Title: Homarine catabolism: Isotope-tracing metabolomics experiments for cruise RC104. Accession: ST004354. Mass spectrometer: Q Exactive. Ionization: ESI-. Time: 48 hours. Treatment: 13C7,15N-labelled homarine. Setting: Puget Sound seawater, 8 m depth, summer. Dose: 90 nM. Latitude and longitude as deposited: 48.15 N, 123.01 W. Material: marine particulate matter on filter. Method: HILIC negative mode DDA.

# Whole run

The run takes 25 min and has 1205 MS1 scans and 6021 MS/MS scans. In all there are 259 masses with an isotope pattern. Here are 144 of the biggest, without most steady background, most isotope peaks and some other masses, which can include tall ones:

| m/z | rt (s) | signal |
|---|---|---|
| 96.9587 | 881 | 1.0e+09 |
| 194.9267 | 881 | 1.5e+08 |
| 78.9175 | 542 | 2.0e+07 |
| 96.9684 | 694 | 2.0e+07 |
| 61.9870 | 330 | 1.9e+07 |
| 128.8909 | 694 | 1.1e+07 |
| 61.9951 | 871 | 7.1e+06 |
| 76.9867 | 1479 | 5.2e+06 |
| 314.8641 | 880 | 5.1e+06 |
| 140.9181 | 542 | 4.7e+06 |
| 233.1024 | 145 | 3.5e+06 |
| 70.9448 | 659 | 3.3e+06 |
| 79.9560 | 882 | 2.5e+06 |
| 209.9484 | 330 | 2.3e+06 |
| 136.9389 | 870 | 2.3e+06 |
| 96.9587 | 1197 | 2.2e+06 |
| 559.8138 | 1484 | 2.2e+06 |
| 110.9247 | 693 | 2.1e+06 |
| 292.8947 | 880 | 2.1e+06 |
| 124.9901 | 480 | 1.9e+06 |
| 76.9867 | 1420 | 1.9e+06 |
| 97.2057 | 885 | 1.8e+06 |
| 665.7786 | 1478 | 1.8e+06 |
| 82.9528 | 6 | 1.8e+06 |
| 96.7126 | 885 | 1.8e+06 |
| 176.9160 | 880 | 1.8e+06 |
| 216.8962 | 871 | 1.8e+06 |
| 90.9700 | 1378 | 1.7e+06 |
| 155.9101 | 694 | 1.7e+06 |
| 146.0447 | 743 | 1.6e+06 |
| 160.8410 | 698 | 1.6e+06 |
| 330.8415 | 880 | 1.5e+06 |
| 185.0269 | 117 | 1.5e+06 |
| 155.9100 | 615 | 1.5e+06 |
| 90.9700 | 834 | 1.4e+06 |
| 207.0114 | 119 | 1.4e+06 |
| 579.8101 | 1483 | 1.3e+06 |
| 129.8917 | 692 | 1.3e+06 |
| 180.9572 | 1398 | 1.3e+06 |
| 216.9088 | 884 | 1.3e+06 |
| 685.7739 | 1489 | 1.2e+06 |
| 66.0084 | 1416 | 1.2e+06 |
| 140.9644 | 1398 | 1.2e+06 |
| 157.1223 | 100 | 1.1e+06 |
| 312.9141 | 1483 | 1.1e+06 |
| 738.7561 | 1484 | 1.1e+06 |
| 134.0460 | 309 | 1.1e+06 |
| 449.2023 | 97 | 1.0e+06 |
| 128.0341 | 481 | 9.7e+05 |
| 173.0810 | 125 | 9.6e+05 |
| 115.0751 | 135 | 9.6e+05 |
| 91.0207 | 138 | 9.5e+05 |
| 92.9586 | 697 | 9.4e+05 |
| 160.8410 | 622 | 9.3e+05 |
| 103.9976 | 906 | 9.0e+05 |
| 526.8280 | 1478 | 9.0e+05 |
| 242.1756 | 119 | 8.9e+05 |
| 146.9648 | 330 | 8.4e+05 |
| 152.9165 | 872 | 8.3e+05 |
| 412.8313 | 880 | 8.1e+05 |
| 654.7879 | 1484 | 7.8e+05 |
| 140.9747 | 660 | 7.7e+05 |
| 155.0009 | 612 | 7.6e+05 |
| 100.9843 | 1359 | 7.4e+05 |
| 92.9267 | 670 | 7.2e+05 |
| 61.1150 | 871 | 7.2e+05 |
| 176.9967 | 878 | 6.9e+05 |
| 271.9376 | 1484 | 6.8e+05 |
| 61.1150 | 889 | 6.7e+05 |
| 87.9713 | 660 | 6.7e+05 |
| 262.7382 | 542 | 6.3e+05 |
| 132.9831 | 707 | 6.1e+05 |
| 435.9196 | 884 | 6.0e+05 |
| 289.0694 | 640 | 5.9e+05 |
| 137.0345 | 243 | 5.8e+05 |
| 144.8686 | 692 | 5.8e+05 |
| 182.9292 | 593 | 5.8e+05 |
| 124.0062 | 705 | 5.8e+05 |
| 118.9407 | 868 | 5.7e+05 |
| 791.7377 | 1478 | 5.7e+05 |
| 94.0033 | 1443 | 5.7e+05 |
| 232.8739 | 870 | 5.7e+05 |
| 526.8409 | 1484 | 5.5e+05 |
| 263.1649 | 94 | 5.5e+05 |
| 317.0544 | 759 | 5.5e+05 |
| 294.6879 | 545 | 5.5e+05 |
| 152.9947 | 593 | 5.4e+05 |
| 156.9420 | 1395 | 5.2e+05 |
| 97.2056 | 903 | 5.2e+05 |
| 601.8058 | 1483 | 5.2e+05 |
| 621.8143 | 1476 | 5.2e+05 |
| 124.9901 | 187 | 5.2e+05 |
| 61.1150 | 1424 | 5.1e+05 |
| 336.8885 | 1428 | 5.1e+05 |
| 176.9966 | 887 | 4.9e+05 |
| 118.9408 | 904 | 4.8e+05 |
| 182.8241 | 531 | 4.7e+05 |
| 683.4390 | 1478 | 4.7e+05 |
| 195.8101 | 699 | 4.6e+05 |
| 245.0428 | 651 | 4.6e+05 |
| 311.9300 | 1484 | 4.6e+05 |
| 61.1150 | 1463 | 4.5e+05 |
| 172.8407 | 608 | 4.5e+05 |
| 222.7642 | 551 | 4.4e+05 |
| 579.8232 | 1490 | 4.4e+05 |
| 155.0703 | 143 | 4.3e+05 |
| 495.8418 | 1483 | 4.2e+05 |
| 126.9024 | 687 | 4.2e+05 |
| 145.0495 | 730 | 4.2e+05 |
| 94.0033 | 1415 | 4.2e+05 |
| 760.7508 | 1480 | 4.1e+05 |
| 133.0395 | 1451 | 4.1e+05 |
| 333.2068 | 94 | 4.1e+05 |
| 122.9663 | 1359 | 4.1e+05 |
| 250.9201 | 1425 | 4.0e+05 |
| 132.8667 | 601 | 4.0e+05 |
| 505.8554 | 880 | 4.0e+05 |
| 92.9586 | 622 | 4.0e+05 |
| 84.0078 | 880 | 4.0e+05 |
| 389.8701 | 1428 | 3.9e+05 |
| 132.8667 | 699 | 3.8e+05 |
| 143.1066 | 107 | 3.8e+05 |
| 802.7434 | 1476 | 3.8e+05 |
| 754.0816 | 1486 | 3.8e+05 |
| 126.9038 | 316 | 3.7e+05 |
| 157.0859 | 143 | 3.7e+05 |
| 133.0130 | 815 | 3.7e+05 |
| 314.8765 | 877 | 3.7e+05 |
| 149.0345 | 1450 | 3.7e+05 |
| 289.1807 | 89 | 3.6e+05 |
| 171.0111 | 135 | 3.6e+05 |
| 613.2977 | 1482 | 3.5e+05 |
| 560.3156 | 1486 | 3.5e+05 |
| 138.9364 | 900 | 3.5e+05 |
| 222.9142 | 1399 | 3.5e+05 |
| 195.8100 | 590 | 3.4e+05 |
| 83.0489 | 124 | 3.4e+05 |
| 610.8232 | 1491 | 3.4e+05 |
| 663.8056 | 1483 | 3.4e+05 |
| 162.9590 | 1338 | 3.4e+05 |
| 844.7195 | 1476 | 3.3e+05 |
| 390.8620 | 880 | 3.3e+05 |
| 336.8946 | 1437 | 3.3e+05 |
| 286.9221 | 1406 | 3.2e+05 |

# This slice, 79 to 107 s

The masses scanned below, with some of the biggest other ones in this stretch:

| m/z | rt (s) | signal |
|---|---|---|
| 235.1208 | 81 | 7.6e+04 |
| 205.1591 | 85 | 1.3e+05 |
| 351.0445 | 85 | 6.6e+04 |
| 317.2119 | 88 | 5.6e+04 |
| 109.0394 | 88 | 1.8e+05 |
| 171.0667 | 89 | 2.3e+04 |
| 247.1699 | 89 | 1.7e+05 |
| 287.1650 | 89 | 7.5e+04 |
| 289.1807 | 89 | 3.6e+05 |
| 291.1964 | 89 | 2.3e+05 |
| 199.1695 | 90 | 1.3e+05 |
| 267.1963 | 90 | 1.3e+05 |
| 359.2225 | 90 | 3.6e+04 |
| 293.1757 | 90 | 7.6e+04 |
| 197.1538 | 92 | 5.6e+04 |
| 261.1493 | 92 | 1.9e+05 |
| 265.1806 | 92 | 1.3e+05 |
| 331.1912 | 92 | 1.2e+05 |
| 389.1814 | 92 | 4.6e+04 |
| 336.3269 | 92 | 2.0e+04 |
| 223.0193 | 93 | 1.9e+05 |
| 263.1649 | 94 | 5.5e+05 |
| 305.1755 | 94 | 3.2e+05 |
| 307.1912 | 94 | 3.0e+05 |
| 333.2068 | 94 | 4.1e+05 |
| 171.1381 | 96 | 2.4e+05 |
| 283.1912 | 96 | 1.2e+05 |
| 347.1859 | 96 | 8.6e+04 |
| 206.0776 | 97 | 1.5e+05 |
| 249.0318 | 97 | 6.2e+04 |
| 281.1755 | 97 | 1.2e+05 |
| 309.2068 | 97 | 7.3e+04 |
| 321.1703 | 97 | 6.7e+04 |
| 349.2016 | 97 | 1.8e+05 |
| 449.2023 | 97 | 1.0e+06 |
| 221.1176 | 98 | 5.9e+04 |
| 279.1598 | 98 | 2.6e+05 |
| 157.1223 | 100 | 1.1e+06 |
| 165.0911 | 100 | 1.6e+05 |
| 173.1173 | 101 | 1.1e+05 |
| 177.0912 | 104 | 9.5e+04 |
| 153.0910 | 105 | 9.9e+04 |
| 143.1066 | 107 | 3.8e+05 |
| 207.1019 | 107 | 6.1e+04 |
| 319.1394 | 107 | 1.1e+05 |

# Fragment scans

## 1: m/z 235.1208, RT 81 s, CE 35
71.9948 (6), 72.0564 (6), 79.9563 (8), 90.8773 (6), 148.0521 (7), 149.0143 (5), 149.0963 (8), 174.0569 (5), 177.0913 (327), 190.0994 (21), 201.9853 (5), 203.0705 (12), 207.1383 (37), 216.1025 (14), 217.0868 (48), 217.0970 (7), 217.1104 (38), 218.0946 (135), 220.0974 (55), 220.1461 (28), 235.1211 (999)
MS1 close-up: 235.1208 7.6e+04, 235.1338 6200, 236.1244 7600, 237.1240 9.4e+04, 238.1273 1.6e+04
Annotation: Precursor loses NH3 to 218.0946, H2O to 217.1104.

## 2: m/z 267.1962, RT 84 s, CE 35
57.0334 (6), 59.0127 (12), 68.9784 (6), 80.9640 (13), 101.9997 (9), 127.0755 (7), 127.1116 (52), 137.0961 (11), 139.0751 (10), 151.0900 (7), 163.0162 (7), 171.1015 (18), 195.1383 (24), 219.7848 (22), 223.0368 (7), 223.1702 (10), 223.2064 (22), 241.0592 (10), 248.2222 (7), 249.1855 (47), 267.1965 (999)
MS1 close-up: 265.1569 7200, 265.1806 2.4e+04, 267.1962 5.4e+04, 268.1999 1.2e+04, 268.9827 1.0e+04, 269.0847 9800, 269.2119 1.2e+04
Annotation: Ion formula C16H27O3-; adduct and structure open. A better scan would help confirm this.

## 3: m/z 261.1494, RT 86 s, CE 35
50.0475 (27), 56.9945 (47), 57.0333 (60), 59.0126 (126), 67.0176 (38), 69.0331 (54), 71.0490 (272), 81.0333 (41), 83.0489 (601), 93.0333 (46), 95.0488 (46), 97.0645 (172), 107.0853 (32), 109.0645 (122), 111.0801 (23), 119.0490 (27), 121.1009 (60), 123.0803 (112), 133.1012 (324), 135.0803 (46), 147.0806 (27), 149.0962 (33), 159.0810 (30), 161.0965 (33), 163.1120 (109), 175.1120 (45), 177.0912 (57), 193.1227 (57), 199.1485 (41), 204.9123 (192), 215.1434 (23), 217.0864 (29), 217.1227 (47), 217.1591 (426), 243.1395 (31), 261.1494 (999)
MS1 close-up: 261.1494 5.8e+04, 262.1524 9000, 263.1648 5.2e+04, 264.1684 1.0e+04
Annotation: Likely formula C16H22O3 ([M-H]-, ion C16H21O3-).

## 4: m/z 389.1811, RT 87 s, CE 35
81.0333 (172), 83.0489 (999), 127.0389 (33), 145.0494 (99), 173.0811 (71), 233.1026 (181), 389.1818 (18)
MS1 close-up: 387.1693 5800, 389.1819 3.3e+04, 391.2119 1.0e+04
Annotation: Tentative composition C18H29O9-. This ion alone may not settle the call.

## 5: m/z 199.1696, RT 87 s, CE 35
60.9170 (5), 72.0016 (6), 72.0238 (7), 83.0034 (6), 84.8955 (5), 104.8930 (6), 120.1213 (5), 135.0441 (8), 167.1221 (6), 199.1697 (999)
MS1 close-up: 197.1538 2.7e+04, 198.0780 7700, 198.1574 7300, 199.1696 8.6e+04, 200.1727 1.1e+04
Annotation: Tentative composition C12H23O2-. A better scan would help confirm this.

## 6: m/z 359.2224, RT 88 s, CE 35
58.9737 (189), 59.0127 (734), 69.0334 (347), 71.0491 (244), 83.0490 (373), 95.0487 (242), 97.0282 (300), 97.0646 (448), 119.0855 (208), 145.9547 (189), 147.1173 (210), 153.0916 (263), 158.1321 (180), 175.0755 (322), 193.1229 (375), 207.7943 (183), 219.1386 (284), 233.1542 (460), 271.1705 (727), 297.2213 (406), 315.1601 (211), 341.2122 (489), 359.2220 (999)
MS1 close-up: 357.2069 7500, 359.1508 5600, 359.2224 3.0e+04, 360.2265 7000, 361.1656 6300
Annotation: Ion formula C22H31O4-; adduct and structure open.

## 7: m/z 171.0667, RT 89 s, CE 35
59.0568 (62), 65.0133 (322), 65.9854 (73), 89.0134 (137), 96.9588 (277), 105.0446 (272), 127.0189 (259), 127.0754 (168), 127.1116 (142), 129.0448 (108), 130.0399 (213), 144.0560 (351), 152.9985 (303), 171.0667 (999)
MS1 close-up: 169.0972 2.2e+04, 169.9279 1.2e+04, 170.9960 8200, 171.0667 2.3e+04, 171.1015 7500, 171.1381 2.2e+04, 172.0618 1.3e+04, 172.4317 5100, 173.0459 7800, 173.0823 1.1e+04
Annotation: Tentative composition C9H7N4-. The call may need more than this one scan. The spectrum may be mixed.

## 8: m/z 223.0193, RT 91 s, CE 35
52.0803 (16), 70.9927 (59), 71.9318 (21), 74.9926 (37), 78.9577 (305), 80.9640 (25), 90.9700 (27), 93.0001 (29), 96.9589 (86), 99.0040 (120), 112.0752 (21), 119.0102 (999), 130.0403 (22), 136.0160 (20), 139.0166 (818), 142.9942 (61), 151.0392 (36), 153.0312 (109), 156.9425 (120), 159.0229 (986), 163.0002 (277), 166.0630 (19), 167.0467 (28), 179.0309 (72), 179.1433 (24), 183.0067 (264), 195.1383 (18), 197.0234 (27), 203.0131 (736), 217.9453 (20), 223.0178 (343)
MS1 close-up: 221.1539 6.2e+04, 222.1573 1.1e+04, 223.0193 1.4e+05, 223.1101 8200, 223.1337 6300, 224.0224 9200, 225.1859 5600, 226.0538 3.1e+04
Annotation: Precursor loses HF to 203.0131.

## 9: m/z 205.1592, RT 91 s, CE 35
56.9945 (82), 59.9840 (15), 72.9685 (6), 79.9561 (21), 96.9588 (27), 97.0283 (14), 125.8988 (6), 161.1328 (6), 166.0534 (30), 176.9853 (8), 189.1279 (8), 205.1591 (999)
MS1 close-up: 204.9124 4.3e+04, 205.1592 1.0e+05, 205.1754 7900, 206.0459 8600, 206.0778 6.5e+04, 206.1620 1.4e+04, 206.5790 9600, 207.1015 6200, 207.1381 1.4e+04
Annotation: Tentative composition C14H21O-. Possibly formed in the source.

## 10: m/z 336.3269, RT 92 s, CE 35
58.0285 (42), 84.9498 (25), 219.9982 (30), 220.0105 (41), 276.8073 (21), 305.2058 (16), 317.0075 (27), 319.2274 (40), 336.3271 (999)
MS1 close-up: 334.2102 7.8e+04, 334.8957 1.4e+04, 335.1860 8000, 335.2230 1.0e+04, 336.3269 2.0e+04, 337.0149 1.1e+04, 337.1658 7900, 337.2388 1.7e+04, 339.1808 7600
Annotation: Tentative composition C22H42NO-. A better scan would help confirm this.

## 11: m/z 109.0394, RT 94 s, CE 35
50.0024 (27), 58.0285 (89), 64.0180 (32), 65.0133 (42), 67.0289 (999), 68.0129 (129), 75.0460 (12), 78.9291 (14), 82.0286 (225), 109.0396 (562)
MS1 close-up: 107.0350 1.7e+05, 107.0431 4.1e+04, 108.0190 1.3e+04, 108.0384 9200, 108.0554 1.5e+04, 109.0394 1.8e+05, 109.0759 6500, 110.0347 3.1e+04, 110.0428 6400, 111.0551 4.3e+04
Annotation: Precursor loses HCN to 82.0286, C2H2O to 67.0289.

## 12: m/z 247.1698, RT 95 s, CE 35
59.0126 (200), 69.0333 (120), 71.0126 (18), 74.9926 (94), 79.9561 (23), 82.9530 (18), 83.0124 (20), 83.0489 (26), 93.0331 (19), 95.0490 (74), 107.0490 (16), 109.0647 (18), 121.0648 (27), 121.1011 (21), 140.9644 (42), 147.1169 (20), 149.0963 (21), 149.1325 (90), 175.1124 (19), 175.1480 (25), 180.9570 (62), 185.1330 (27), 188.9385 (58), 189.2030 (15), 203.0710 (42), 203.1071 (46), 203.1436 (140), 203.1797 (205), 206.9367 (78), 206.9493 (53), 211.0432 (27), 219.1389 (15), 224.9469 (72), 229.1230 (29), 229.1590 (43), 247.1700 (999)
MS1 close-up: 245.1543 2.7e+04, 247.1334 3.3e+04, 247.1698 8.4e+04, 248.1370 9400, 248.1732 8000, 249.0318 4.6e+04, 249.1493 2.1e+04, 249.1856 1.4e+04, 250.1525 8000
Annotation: Ion formula C16H23O2-; adduct and structure open. A better scan would help confirm this.

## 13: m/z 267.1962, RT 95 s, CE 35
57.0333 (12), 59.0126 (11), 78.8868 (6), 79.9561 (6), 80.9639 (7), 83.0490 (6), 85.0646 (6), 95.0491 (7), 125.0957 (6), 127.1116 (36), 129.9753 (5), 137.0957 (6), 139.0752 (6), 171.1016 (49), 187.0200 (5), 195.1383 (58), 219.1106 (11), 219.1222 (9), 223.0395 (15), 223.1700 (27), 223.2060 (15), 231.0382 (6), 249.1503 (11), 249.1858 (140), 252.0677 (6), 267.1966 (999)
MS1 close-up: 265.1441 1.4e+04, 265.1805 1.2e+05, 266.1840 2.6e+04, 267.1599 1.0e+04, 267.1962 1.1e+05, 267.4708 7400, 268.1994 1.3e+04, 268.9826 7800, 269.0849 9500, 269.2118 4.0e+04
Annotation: Ion formula C16H27O3-; adduct and structure open. A better scan would help confirm this.

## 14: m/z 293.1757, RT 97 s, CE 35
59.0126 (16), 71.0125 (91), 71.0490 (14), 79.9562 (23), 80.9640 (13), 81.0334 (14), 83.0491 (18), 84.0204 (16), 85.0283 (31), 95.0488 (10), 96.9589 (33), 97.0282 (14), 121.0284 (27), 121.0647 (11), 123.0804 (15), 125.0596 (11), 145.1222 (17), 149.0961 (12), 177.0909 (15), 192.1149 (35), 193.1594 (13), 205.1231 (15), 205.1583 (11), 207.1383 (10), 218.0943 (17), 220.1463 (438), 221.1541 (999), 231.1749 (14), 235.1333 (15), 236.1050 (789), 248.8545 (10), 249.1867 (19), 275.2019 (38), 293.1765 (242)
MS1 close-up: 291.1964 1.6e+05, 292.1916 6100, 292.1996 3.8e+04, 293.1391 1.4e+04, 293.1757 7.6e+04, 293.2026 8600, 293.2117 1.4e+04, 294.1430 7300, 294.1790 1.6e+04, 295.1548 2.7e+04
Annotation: Ion formula C17H25O4-; adduct and structure open. A better scan would help confirm this.

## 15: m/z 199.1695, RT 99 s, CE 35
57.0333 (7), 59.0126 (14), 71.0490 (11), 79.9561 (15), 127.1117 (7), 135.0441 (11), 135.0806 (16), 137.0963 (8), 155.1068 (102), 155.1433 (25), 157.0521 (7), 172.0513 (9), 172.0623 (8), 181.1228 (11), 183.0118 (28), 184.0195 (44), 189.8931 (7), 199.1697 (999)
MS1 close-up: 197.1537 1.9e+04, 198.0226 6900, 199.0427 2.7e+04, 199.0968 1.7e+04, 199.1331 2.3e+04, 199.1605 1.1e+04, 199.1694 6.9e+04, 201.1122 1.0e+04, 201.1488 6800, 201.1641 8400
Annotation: Tentative composition C12H23O2-. A better scan would help confirm this. The spectrum may be mixed.

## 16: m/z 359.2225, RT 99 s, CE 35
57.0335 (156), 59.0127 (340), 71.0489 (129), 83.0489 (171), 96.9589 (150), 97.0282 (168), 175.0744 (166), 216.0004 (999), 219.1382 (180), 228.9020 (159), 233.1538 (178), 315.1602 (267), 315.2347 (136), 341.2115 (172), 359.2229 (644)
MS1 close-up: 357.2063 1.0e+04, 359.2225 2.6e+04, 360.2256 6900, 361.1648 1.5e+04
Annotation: Tentative composition C22H31O4-.

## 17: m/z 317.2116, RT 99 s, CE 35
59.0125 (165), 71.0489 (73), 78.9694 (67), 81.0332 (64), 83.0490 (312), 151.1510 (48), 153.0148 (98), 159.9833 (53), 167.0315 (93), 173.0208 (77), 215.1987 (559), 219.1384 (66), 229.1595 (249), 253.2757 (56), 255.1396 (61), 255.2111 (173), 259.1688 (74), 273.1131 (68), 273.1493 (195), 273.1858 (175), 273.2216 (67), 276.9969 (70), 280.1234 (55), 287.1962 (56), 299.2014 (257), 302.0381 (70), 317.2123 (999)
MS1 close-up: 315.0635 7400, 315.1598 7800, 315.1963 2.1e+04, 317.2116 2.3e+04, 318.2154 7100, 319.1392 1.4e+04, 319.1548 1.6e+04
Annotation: Ion formula C20H29O3-; adduct and structure open.

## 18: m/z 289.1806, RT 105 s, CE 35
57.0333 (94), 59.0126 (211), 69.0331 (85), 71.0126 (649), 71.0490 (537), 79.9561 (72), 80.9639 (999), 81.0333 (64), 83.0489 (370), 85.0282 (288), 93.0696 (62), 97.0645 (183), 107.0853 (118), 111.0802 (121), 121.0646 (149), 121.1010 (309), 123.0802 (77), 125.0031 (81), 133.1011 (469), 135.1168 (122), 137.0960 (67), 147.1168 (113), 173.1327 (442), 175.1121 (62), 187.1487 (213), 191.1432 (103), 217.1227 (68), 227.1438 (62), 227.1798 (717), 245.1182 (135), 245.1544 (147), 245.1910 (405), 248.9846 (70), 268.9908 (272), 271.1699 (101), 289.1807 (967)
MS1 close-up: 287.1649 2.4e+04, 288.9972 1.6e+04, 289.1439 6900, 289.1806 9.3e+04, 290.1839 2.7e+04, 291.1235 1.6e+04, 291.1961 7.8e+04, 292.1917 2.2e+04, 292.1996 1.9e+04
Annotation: Likely formula C18H26O3 ([M-H]-, ion C18H25O3-).

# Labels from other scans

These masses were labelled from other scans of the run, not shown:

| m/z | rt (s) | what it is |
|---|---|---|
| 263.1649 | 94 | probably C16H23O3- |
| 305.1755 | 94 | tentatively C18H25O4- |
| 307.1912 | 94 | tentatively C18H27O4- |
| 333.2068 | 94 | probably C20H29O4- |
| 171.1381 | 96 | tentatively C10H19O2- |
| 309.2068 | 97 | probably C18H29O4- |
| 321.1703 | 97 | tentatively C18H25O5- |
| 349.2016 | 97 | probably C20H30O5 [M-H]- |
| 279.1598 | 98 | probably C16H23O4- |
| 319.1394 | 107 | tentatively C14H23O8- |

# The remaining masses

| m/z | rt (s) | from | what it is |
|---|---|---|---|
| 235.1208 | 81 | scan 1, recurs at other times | unknown (perhaps background, or a peak's tail) |
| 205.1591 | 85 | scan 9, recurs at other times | tentatively C14H21O- (perhaps background, or a peak's tail) |
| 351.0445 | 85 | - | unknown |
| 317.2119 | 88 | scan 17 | probably C20H29O3- |
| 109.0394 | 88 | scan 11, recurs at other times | unknown (perhaps background, or a peak's tail) |
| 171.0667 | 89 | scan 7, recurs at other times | tentatively C9H7N4- (the spectrum may be mixed) (perhaps background, or a peak's tail) |
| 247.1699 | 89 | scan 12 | probably C16H23O2- |
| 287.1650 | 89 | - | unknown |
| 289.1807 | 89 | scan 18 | probably C18H26O3 [M-H]- |
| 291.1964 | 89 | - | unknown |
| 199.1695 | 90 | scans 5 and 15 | tentatively C12H23O2- |
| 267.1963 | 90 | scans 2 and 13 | probably C16H27O3- |
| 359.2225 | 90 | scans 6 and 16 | probably C22H31O4- |
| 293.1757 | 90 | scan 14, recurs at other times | probably C17H25O4- (perhaps background, or a peak's tail) |
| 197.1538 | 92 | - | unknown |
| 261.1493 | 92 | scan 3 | probably C16H22O3 [M-H]- |
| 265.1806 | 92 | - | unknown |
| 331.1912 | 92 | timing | probably [M-H-H2O]- of the molecule that gives 349.2016 (C20H30O5) |
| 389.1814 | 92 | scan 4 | tentatively C18H29O9- |
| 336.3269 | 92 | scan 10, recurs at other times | tentatively C22H42NO- (perhaps background, or a peak's tail) |
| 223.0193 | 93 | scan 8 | unknown |
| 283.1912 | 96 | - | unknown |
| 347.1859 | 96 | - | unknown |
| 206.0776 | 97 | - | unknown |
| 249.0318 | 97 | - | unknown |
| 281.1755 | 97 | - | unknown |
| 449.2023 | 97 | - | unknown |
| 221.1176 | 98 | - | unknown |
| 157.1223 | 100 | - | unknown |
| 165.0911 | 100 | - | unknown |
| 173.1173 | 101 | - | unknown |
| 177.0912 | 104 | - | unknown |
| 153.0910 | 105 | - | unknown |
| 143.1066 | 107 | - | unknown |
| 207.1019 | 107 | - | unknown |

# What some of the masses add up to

- At 97 s, 2 masses probably come from one molecule, C20H30O5: 349.2016 [M-H]- and 331.1912 [M-H-H2O]-.